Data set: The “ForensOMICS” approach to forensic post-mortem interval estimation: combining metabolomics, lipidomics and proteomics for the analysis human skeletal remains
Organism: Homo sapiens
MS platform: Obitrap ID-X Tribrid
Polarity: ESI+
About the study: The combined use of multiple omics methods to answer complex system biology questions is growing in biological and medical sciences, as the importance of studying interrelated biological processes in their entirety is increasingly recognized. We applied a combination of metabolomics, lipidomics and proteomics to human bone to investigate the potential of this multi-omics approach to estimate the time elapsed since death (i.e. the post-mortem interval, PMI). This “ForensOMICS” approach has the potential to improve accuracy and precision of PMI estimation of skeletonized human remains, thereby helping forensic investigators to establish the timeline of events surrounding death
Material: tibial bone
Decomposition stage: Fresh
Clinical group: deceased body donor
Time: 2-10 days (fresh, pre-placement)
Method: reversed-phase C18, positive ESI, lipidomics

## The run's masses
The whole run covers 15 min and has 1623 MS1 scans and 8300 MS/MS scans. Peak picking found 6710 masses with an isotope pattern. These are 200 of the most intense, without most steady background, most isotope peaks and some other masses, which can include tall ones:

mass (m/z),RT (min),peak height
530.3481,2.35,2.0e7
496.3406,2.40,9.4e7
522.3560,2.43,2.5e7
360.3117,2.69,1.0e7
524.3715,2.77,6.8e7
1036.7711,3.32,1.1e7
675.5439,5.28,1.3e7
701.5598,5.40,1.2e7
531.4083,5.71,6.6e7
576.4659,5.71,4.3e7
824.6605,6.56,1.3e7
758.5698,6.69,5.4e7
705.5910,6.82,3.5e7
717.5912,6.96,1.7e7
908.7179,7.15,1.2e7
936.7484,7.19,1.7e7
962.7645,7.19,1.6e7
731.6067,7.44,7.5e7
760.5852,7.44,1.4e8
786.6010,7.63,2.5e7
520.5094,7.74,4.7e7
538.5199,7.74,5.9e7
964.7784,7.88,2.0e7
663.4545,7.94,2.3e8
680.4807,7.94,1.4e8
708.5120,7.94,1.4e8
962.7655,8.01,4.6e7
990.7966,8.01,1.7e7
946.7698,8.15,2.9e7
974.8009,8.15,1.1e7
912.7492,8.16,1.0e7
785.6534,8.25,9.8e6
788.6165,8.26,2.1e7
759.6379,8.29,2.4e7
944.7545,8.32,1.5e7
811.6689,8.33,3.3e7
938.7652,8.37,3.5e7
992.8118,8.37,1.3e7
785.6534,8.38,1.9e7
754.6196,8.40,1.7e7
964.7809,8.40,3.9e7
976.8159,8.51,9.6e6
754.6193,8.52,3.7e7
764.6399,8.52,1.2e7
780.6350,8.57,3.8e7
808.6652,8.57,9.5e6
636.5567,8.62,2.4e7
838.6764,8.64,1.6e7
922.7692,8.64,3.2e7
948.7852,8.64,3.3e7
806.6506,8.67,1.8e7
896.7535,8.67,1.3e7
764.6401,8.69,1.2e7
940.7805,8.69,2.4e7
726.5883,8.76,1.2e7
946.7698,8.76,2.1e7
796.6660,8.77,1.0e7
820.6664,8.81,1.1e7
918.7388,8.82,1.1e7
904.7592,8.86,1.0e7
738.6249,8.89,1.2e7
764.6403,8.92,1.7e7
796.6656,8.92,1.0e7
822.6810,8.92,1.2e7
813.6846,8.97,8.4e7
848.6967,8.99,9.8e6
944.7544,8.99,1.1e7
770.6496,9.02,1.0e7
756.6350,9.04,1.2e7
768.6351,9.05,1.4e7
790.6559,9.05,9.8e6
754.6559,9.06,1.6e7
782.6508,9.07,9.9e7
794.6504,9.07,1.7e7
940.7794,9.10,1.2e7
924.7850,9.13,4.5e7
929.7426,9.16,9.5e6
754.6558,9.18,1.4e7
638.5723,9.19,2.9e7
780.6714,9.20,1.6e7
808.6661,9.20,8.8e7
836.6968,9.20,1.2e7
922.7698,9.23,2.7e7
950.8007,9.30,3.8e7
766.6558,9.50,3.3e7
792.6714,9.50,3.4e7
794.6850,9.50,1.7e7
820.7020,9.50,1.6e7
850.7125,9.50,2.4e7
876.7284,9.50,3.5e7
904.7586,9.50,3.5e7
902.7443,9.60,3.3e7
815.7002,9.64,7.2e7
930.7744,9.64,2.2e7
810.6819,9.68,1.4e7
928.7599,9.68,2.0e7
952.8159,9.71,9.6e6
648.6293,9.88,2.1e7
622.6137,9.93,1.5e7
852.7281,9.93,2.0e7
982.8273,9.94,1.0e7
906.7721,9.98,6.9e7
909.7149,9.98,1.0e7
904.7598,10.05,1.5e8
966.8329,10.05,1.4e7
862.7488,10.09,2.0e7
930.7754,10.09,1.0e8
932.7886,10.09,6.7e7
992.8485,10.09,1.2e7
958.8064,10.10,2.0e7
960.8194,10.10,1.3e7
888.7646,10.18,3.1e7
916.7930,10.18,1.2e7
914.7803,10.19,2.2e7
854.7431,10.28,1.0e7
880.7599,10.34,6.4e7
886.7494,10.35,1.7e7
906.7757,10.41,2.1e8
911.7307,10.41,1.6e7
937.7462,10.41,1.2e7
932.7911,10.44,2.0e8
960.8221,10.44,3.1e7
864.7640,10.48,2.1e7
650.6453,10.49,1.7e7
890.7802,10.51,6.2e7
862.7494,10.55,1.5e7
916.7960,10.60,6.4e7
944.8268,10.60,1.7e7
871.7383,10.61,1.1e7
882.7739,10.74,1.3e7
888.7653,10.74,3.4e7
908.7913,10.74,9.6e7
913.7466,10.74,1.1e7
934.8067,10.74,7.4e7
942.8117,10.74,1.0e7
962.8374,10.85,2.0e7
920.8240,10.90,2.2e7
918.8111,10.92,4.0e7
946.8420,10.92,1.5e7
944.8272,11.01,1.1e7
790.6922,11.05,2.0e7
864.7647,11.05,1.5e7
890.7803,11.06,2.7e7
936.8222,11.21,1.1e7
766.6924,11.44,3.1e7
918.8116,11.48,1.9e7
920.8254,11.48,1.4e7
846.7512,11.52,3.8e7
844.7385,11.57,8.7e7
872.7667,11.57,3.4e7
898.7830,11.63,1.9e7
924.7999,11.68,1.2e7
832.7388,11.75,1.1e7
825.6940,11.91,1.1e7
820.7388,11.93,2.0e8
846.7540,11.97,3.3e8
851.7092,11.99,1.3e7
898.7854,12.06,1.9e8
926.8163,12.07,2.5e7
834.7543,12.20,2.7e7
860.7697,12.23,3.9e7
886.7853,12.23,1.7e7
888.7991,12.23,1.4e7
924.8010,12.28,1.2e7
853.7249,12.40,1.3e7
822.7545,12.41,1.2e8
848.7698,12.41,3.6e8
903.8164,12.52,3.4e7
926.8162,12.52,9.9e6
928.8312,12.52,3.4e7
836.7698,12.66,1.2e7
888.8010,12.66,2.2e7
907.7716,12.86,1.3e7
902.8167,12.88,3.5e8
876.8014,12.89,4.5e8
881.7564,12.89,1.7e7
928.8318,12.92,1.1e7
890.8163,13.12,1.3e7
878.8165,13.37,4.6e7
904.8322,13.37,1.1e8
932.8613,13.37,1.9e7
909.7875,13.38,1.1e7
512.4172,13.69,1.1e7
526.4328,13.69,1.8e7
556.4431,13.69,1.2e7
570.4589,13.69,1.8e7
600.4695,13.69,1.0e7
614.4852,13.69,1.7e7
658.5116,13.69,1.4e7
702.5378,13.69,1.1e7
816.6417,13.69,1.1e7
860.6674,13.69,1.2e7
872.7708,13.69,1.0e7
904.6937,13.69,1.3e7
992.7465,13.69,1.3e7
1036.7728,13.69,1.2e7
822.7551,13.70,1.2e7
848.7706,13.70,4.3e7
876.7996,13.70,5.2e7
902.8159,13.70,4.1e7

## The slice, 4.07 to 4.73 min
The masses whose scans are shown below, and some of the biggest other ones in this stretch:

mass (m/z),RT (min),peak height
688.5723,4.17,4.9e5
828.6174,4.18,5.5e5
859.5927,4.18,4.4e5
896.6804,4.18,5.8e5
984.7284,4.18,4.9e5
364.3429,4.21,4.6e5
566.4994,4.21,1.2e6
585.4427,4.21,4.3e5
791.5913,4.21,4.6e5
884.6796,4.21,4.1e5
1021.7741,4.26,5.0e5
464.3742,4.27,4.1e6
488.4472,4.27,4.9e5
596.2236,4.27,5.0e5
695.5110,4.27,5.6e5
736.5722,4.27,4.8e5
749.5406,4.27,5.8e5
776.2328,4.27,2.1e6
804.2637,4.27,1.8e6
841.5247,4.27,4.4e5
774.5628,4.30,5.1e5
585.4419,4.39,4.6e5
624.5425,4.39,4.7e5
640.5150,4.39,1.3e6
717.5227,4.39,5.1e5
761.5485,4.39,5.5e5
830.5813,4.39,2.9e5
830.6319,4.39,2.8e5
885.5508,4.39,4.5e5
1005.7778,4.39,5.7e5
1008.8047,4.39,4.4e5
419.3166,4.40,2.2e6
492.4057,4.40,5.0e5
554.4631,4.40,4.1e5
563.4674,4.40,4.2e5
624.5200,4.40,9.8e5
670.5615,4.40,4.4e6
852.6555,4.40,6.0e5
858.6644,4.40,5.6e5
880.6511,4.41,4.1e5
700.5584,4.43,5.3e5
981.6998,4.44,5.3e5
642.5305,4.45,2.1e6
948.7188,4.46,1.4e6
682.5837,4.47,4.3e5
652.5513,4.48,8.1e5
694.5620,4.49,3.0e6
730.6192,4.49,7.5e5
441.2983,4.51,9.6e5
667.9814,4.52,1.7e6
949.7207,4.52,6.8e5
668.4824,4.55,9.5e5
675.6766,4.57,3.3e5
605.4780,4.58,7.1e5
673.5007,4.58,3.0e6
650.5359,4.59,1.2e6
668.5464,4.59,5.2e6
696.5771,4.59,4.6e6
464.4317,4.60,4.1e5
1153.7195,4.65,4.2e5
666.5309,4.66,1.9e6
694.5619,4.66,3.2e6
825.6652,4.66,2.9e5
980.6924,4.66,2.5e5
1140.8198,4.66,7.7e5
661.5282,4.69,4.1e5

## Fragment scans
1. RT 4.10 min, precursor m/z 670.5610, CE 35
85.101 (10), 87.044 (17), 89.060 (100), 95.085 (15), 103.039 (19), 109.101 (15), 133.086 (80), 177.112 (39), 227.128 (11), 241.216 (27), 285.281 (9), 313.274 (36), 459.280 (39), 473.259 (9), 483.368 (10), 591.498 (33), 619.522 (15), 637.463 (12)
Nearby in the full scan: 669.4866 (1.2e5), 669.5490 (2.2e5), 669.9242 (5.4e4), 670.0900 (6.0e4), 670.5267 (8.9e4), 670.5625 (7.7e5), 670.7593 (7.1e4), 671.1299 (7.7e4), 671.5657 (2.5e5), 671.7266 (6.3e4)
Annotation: Ion C39H76NO7+, likely [M+NH4]+ of C39H72O7; structure open. A better scan would help confirm this.
Peak formulas, by exact mass: 85.101 C6H13+; 87.044 C4H7O2+; 95.085 C7H11+; 103.039 C4H7O3+; 109.101 C8H13+; 227.128 C12H19O4+; 241.216 C15H29O2+; 313.274 C19H37O3+; 483.368 C28H51O6+; 591.498 C37H67O5+

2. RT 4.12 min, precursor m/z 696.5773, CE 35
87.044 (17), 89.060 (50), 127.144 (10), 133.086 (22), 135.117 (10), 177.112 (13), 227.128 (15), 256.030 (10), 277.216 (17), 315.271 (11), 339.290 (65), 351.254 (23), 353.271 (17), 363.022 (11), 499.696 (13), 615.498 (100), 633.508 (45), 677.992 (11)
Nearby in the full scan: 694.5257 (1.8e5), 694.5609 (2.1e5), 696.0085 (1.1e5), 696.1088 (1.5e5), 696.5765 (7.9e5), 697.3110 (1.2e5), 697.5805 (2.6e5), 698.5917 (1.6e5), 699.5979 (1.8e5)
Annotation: Ion C41H78NO7+, likely [M+NH4]+ of C41H74O7; structure open.
Peak formulas, by exact mass: 87.044 C4H7O2+; 135.117 C10H15+; 227.128 C12H19O4+; 277.216 C18H29O2+; 339.290 C21H39O3+; 351.254 C21H35O4+; 353.271 C24H35NO+•; 615.498 C39H67O5+; 633.508 C39H69O6+

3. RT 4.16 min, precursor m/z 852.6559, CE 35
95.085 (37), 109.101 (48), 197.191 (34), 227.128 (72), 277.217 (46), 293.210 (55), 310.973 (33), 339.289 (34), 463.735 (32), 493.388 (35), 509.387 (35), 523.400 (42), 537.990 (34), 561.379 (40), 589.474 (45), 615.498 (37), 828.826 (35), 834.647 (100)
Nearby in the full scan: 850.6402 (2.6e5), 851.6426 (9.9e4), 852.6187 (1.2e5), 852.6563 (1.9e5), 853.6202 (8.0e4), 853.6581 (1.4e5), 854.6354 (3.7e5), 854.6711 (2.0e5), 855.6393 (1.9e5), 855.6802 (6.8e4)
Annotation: Losses from the precursor: H2O to 834.647. Fragments with one fitting formula: 109.101 C8H13+, 95.085 C7H11+.

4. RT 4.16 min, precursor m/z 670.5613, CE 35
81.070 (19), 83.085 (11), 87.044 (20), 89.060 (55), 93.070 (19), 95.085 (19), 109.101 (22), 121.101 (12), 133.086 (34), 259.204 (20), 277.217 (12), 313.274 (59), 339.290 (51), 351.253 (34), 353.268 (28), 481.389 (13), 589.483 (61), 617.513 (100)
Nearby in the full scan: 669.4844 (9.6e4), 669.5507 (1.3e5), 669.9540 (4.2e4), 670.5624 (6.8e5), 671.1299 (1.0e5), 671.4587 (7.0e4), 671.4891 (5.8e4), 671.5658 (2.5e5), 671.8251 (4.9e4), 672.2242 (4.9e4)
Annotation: Ion C39H76NO7+, likely [M+NH4]+ of C39H72O7; structure open.
Peak formulas, by exact mass: 81.070 C6H9+; 83.085 C6H11+; 87.044 C4H7O2+; 93.070 C7H9+; 95.085 C7H11+; 109.101 C8H13+; 259.204 C18H27O+; 277.217 C18H29O2+; 313.274 C19H37O3+; 339.290 C21H39O3+; 351.253 C21H35O4+; 353.268 C21H37O4+; 481.389 C29H53O5+; 589.483 C37H65O5+; 617.513 C39H69O5+ loss of 2 H2O + NH3

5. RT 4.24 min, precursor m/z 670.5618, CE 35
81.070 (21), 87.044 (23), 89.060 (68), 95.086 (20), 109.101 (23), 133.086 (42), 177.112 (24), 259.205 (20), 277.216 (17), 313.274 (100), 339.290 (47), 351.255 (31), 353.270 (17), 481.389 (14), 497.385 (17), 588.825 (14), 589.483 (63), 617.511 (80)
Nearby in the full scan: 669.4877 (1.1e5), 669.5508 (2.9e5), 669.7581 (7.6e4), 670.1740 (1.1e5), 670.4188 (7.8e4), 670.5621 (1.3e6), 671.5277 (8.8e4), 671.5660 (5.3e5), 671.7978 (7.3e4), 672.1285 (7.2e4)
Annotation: Composition C39H76NO7+; not identified further.
Peak formulas, by exact mass: 81.070 C6H9+; 87.044 C4H7O2+; 95.086 C7H11+; 109.101 C8H13+; 259.205 C18H27O+; 277.216 C18H29O2+; 313.274 C19H37O3+; 339.290 C21H39O3+; 351.255 C24H33NO+•; 353.270 C21H37O4+; 481.389 C29H53O5+; 497.385 C29H53O6+; 589.483 C37H65O5+; 617.511 C39H69O5+ loss of 2 H2O + NH3

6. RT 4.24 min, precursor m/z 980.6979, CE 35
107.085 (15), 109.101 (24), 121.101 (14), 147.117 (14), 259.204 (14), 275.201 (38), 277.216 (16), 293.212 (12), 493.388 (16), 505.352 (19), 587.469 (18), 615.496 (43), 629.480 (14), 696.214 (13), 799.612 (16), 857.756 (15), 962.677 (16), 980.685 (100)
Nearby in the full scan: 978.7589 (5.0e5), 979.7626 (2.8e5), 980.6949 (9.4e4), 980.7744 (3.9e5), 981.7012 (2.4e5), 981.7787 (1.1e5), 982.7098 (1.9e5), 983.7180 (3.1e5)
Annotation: Fragments with one fitting formula: 147.117 C11H15+, 109.101 C8H13+, 107.085 C8H11+. The spectrum may be mixed.

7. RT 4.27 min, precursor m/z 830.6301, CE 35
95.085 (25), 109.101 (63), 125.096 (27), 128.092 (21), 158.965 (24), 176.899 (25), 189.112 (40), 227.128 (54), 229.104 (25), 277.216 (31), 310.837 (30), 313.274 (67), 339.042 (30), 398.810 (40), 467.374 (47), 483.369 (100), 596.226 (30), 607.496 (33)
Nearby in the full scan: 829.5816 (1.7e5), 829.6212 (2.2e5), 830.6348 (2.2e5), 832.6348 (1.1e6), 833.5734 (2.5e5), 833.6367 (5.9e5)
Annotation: Fragments with one fitting formula: 109.101 C8H13+, 95.085 C7H11+.

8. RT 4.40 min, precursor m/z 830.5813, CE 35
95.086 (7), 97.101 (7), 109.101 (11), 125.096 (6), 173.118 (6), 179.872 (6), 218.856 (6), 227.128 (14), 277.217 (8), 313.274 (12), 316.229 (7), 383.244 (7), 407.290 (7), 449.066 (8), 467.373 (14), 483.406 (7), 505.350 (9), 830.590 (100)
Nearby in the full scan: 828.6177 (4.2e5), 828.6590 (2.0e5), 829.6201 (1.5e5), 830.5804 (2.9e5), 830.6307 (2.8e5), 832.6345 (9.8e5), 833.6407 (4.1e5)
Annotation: Fragments with one fitting formula: 173.118 C9H17O3+, 109.101 C8H13+, 97.101 C7H13+, 95.086 C7H11+.

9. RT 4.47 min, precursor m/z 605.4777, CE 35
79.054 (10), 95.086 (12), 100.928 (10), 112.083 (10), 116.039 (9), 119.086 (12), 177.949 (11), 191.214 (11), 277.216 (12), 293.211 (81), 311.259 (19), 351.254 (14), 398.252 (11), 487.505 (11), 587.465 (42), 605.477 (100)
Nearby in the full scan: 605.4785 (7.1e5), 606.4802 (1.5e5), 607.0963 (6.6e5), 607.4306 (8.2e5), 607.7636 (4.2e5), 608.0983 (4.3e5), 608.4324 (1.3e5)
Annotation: Best ion formula, uncertain: C37H65O6+.
Peak formulas, by exact mass: 79.054 C6H7+; 95.086 C7H11+; 119.086 C9H11+; 277.216 C18H29O2+; 293.211 C18H29O3+; 311.259 C19H35O3+; 351.254 C21H35O4+; 587.465 C37H63O5+ loss of H2O; 605.477 C37H65O6+ (precursor)

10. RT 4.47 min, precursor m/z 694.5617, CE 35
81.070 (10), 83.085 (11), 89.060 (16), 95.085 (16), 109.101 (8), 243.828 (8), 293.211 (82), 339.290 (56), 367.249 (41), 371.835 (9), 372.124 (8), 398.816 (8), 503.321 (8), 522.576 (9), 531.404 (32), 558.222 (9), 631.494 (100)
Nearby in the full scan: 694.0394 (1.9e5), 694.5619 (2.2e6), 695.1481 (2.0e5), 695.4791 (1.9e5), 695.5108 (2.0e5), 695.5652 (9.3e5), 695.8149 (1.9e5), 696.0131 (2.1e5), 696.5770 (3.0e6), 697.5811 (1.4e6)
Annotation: Level 4: C41H75NO7 | [M+H]+.
Peak formulas, by exact mass: 81.070 C6H9+; 83.085 C6H11+; 95.085 C7H11+; 109.101 C8H13+; 293.211 C18H29O3+; 339.290 C21H39O3+; 367.249 C21H35O5+; 631.494 C39H67O6+

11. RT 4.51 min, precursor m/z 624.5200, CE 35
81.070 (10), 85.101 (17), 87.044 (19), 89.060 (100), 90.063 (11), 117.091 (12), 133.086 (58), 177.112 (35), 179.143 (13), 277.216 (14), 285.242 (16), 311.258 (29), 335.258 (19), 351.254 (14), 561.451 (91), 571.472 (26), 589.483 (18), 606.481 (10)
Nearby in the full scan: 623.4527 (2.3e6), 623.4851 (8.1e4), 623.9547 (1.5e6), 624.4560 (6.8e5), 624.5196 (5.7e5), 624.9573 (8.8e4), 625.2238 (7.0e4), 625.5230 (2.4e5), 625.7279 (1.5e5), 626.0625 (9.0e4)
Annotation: Best ion formula, uncertain: C37H70NO6+. The spectrum may be mixed.
Peak formulas, by exact mass: 81.070 C6H9+; 85.101 C6H13+; 87.044 C4H7O2+; 117.091 C6H13O2+; 179.143 C12H19O+; 277.216 C18H29O2+; 285.242 C17H33O3+; 311.258 C19H35O3+; 335.258 C21H35O3+; 351.254 C21H35O4+; 561.451 C35H61O5+; 571.472 C37H63O4+ loss of 2 H2O + NH3; 589.483 C37H65O5+ loss of H2O + NH3

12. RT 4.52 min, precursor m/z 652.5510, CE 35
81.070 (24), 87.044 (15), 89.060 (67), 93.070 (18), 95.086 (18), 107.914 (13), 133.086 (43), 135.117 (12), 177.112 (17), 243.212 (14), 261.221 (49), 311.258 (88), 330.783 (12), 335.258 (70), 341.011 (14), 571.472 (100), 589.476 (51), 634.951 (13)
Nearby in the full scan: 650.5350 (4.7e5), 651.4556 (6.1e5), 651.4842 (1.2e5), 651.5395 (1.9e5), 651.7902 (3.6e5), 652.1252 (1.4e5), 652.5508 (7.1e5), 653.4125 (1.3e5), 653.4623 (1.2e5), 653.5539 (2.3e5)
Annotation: Best ion formula, uncertain: C39H74NO6+.
Peak formulas, by exact mass: 81.070 C6H9+; 87.044 C4H7O2+; 93.070 C7H9+; 95.086 C7H11+; 135.117 C10H15+; 261.221 C18H29O+; 311.258 C19H35O3+; 335.258 C21H35O3+; 571.472 C37H63O4+

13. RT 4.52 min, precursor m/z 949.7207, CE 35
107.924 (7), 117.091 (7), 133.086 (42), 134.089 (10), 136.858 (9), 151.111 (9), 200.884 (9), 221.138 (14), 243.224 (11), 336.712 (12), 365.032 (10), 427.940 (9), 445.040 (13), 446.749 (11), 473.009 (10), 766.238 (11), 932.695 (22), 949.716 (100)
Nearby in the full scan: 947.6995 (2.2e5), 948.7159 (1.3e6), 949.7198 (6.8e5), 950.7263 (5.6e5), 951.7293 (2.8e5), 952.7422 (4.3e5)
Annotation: Best ion formula, uncertain: C48H102NO16+. What was isolated is the M+1 isotope of that ion.

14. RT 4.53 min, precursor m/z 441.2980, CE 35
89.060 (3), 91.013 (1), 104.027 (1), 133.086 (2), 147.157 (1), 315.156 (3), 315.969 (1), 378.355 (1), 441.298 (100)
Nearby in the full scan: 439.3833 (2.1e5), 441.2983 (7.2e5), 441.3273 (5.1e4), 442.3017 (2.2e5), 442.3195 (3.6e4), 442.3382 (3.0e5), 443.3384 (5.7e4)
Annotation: Best ion formula, uncertain: C26H42NaO4+. A better scan would help confirm this.
Peak formulas, by exact mass: 315.156 C17H24NaO4+; 441.298 C26H42NaO4+ (precursor)
Possible structures for C26H42O4 [M+Na]+ (probability): Diisononyl phthalate, CC(C)CCCCCCOC(=O)c1ccccc1C(=O)OCCCCCCC(C)C: 0.23; bis(2,5-dimethylheptyl) benzene-1,2-dicarboxylate, CCC(C)CCC(C)COC(=O)c1ccccc1C(=O)OCC(C)CCC(C)CC: 0.03; bis(2-methyloctyl) benzene-1,2-dicarboxylate, CCCCCCC(C)COC(=O)c1ccccc1C(=O)OCC(C)CCCCCC: 0.03; not listed: 0.71

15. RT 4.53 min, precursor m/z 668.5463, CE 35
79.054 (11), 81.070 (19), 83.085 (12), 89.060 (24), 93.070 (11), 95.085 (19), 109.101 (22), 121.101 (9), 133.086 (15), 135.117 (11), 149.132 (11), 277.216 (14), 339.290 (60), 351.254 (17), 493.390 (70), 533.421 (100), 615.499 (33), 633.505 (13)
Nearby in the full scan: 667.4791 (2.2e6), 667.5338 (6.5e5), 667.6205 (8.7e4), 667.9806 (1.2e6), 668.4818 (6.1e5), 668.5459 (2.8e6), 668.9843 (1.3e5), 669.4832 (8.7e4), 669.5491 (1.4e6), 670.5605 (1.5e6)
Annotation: Best ion formula, uncertain: C39H74NO7+. This ion alone may not settle the call.
Peak formulas, by exact mass: 79.054 C6H7+; 81.070 C6H9+; 83.085 C6H11+; 93.070 C7H9+; 95.085 C7H11+; 109.101 C8H13+; 135.117 C10H15+; 149.132 C11H17+; 277.216 C18H29O2+; 339.290 C21H39O3+; 351.254 C21H35O4+; 493.390 C30H53O5+; 615.499 C39H67O5+ loss of 2 H2O + NH3; 633.505 C39H69O6+ loss of H2O + NH3

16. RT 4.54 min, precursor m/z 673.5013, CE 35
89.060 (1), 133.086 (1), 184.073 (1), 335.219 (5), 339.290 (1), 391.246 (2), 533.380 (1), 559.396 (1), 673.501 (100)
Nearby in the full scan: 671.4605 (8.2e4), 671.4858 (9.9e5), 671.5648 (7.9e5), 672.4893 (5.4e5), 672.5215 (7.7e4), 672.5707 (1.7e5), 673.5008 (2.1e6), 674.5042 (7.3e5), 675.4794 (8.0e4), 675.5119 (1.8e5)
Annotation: Best ion formula, uncertain: C39H70NaO7+.
Peak formulas, by exact mass: 335.219 C18H32NaO4+; 339.290 C21H39O3+; 559.396 C32H56NaO6+; 673.501 C39H70NaO7+ (precursor)

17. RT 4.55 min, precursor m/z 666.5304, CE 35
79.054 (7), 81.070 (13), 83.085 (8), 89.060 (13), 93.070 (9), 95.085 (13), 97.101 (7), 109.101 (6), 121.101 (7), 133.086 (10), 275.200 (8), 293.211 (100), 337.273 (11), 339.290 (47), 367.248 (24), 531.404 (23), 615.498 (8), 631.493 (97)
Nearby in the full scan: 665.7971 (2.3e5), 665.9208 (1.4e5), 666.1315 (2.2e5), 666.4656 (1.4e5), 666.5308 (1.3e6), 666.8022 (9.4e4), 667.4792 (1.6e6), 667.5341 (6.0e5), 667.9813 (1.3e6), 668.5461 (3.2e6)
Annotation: Ion C39H72NO7+, likely [M+NH4]+ of C39H68O7; structure open.
Peak formulas, by exact mass: 79.054 C6H7+; 81.070 C6H9+; 83.085 C6H11+; 93.070 C7H9+; 95.085 C7H11+; 97.101 C7H13+; 109.101 C8H13+; 275.200 C18H27O2+; 293.211 C18H29O3+; 337.273 C21H37O3+; 339.290 C21H39O3+; 367.248 C21H35O5+; 631.493 C39H67O6+ loss of H2O + NH3

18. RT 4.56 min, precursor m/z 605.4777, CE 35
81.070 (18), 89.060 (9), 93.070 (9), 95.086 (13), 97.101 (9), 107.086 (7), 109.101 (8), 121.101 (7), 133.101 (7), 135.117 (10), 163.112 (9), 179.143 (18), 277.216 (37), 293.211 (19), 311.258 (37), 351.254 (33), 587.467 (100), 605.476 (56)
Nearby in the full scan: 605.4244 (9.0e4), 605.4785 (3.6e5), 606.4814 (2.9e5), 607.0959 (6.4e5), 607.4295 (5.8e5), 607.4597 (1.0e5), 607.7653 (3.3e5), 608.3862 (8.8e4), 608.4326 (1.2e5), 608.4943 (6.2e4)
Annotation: Composition C37H65O6+; not identified further.
Peak formulas, by exact mass: 81.070 C6H9+; 93.070 C7H9+; 95.086 C7H11+; 97.101 C7H13+; 107.086 C8H11+; 109.101 C8H13+; 135.117 C10H15+; 163.112 C11H15O+; 179.143 C12H19O+; 277.216 C18H29O2+; 293.211 C18H29O3+; 311.258 C19H35O3+; 351.254 C21H35O4+; 587.467 C37H63O5+ loss of H2O; 605.476 C37H65O6+ (precursor)

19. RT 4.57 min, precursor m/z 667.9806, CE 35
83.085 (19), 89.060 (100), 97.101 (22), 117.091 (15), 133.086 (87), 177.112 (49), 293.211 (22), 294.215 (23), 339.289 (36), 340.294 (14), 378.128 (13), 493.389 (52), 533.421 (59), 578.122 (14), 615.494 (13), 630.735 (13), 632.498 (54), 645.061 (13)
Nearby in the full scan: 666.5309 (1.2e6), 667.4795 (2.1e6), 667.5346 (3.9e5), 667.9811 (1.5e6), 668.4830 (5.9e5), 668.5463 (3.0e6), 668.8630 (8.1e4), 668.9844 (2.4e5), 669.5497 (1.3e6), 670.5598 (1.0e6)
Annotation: Fragments with one fitting formula: 117.091 C6H13O2+, 97.101 C7H13+, 89.060 C4H9O2+, 83.085 C6H11+. The spectrum may be mixed.

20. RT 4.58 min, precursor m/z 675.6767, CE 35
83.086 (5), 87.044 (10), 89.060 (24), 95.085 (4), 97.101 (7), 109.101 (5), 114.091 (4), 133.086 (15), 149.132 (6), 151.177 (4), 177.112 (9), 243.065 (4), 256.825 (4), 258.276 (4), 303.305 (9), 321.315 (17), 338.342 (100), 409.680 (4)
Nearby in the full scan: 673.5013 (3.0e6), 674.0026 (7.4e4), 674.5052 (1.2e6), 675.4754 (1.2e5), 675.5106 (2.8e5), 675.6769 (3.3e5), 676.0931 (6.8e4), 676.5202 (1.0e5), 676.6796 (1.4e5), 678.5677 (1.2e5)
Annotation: Composition C44H87N2O2+; not identified further. A better scan would help confirm this. The spectrum may be mixed.
Peak formulas, by exact mass: 83.086 C6H11+; 87.044 C4H7O2+; 95.085 C7H11+; 97.101 C7H13+; 109.101 C8H13+; 114.091 C6H12NO+; 149.132 C11H17+; 303.305 C22H39+; 321.315 C22H41O+; 338.342 C22H44NO+

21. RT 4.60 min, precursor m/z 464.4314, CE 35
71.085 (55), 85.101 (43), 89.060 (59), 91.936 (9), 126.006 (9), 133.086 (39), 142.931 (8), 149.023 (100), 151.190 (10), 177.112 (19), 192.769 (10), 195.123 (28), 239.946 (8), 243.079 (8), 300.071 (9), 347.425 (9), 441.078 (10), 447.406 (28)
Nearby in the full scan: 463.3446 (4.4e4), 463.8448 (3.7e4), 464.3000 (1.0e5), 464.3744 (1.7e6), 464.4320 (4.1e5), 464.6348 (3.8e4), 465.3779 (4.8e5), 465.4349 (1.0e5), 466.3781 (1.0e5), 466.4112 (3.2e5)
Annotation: Composition C26H58NO5+; not identified further. Likely class: Organooxygen compounds. A better scan would help confirm this. The spectrum may be mixed.
Peak formulas, by exact mass: 71.085 C5H11+; 85.101 C6H13+; 195.123 C8H19O5+; 447.406 C26H55O5+ loss of NH3

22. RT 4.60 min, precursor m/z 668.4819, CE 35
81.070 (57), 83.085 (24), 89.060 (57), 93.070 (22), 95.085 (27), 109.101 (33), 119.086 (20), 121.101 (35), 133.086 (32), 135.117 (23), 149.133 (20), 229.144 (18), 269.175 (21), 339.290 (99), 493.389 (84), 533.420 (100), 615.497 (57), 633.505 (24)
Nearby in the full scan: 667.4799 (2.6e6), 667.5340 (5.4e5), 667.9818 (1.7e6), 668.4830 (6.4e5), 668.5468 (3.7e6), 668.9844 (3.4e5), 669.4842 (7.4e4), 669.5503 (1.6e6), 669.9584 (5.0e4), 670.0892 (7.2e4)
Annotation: Fragments with one fitting formula: 149.133 C11H17+, 135.117 C10H15+, 119.086 C9H11+, 109.101 C8H13+, 95.085 C7H11+, 93.070 C7H9+, 89.060 C4H9O2+, 83.085 C6H11+, 81.070 C6H9+. Tentative formulas, best first: C36H66N3O8+ 0.15. The spectrum may be mixed.

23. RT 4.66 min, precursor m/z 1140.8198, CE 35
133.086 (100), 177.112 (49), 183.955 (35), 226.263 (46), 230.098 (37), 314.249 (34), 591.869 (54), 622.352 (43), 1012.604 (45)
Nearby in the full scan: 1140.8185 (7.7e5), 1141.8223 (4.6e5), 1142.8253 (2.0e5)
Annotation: [M+NH4]+ of C56H114O21; a weak lead is Polyethylene glycol cetyl ether, CCCCCCCCCCCCCCCCOCCOCCOCCOCCOCCOCCOCCOCCOCCOCCOCCOCCOCCOCCOCCOCCOCCOCCOCCOCCO or something close to it. Some main peaks are unassigned, so the spectrum may be mixed.

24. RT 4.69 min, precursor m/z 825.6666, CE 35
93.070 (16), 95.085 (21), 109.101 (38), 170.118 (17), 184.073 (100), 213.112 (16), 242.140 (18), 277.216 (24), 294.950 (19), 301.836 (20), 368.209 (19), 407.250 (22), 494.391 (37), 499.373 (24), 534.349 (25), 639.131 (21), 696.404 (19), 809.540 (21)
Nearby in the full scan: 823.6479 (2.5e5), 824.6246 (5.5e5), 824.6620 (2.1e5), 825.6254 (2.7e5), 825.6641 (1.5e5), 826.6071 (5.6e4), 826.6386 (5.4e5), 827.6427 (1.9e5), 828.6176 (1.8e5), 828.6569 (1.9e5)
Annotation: Fragments with one fitting formula: 170.118 C9H16NO2+, 109.101 C8H13+, 95.085 C7H11+, 93.070 C7H9+. The spectrum may be mixed.

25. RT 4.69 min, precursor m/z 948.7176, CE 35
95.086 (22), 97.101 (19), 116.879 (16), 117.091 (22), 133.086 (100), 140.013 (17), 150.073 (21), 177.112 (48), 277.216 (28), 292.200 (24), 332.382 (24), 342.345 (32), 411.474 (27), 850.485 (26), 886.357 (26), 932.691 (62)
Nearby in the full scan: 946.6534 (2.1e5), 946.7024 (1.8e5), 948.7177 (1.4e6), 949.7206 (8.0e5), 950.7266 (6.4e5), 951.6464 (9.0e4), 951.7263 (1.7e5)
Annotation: Fragments with one fitting formula: 117.091 C6H13O2+, 97.101 C7H13+, 95.086 C7H11+.

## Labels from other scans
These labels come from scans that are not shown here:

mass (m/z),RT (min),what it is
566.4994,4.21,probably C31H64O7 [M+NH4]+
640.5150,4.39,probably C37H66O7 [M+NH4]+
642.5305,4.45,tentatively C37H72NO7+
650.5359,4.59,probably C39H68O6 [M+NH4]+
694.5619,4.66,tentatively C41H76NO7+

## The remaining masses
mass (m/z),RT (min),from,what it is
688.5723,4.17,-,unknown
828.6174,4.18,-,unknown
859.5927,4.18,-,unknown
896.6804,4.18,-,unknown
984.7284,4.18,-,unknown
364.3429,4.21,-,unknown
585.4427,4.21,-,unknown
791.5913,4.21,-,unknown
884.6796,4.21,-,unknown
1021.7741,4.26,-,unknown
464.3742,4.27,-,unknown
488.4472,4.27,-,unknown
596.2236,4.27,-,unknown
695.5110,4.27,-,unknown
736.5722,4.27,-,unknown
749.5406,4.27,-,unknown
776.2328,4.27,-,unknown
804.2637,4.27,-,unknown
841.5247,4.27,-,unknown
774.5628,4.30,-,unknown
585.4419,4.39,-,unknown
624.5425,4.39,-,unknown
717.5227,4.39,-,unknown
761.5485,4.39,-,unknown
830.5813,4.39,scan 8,unknown
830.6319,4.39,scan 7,unknown
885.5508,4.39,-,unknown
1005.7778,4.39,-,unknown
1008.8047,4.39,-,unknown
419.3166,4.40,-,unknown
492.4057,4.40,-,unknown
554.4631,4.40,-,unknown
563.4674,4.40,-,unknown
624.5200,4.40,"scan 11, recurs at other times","tentatively C37H70NO6+ (the spectrum may be mixed) (perhaps background, or a peak's tail)"
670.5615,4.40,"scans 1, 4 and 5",probably C39H72O7 [M+NH4]+
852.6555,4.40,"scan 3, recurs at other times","unknown (perhaps background, or a peak's tail)"
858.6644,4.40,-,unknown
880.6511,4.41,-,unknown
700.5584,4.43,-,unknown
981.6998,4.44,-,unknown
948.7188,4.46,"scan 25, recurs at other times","unknown (perhaps background, or a peak's tail)"
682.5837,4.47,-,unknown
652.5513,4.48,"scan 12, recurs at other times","tentatively C39H74NO6+ (perhaps background, or a peak's tail)"
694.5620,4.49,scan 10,probably C41H75NO7 [M+H]+
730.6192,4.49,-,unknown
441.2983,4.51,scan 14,tentatively C26H42NaO4+
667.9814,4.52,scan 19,unknown
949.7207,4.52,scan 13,perhaps an isotope peak of C48H102NO16+
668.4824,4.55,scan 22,unknown
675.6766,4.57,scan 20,probably C44H87N2O2+ (the spectrum may be mixed)
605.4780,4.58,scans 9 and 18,tentatively C37H65O6+
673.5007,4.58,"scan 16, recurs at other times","tentatively C39H70NaO7+ (perhaps background, or a peak's tail)"
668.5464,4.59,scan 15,tentatively C39H74NO7+
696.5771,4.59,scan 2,probably C41H74O7 [M+NH4]+
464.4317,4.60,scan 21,probably C26H58NO5+ (the spectrum may be mixed)
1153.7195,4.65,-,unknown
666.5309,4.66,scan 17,probably C39H68O7 [M+NH4]+
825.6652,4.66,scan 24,unknown
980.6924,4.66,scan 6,unknown
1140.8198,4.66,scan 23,"tentatively Polyethylene glycol cetyl ether or an isomer, C56H114O21 [M+NH4]+ (the spectrum may be mixed), usually a lab contaminant"
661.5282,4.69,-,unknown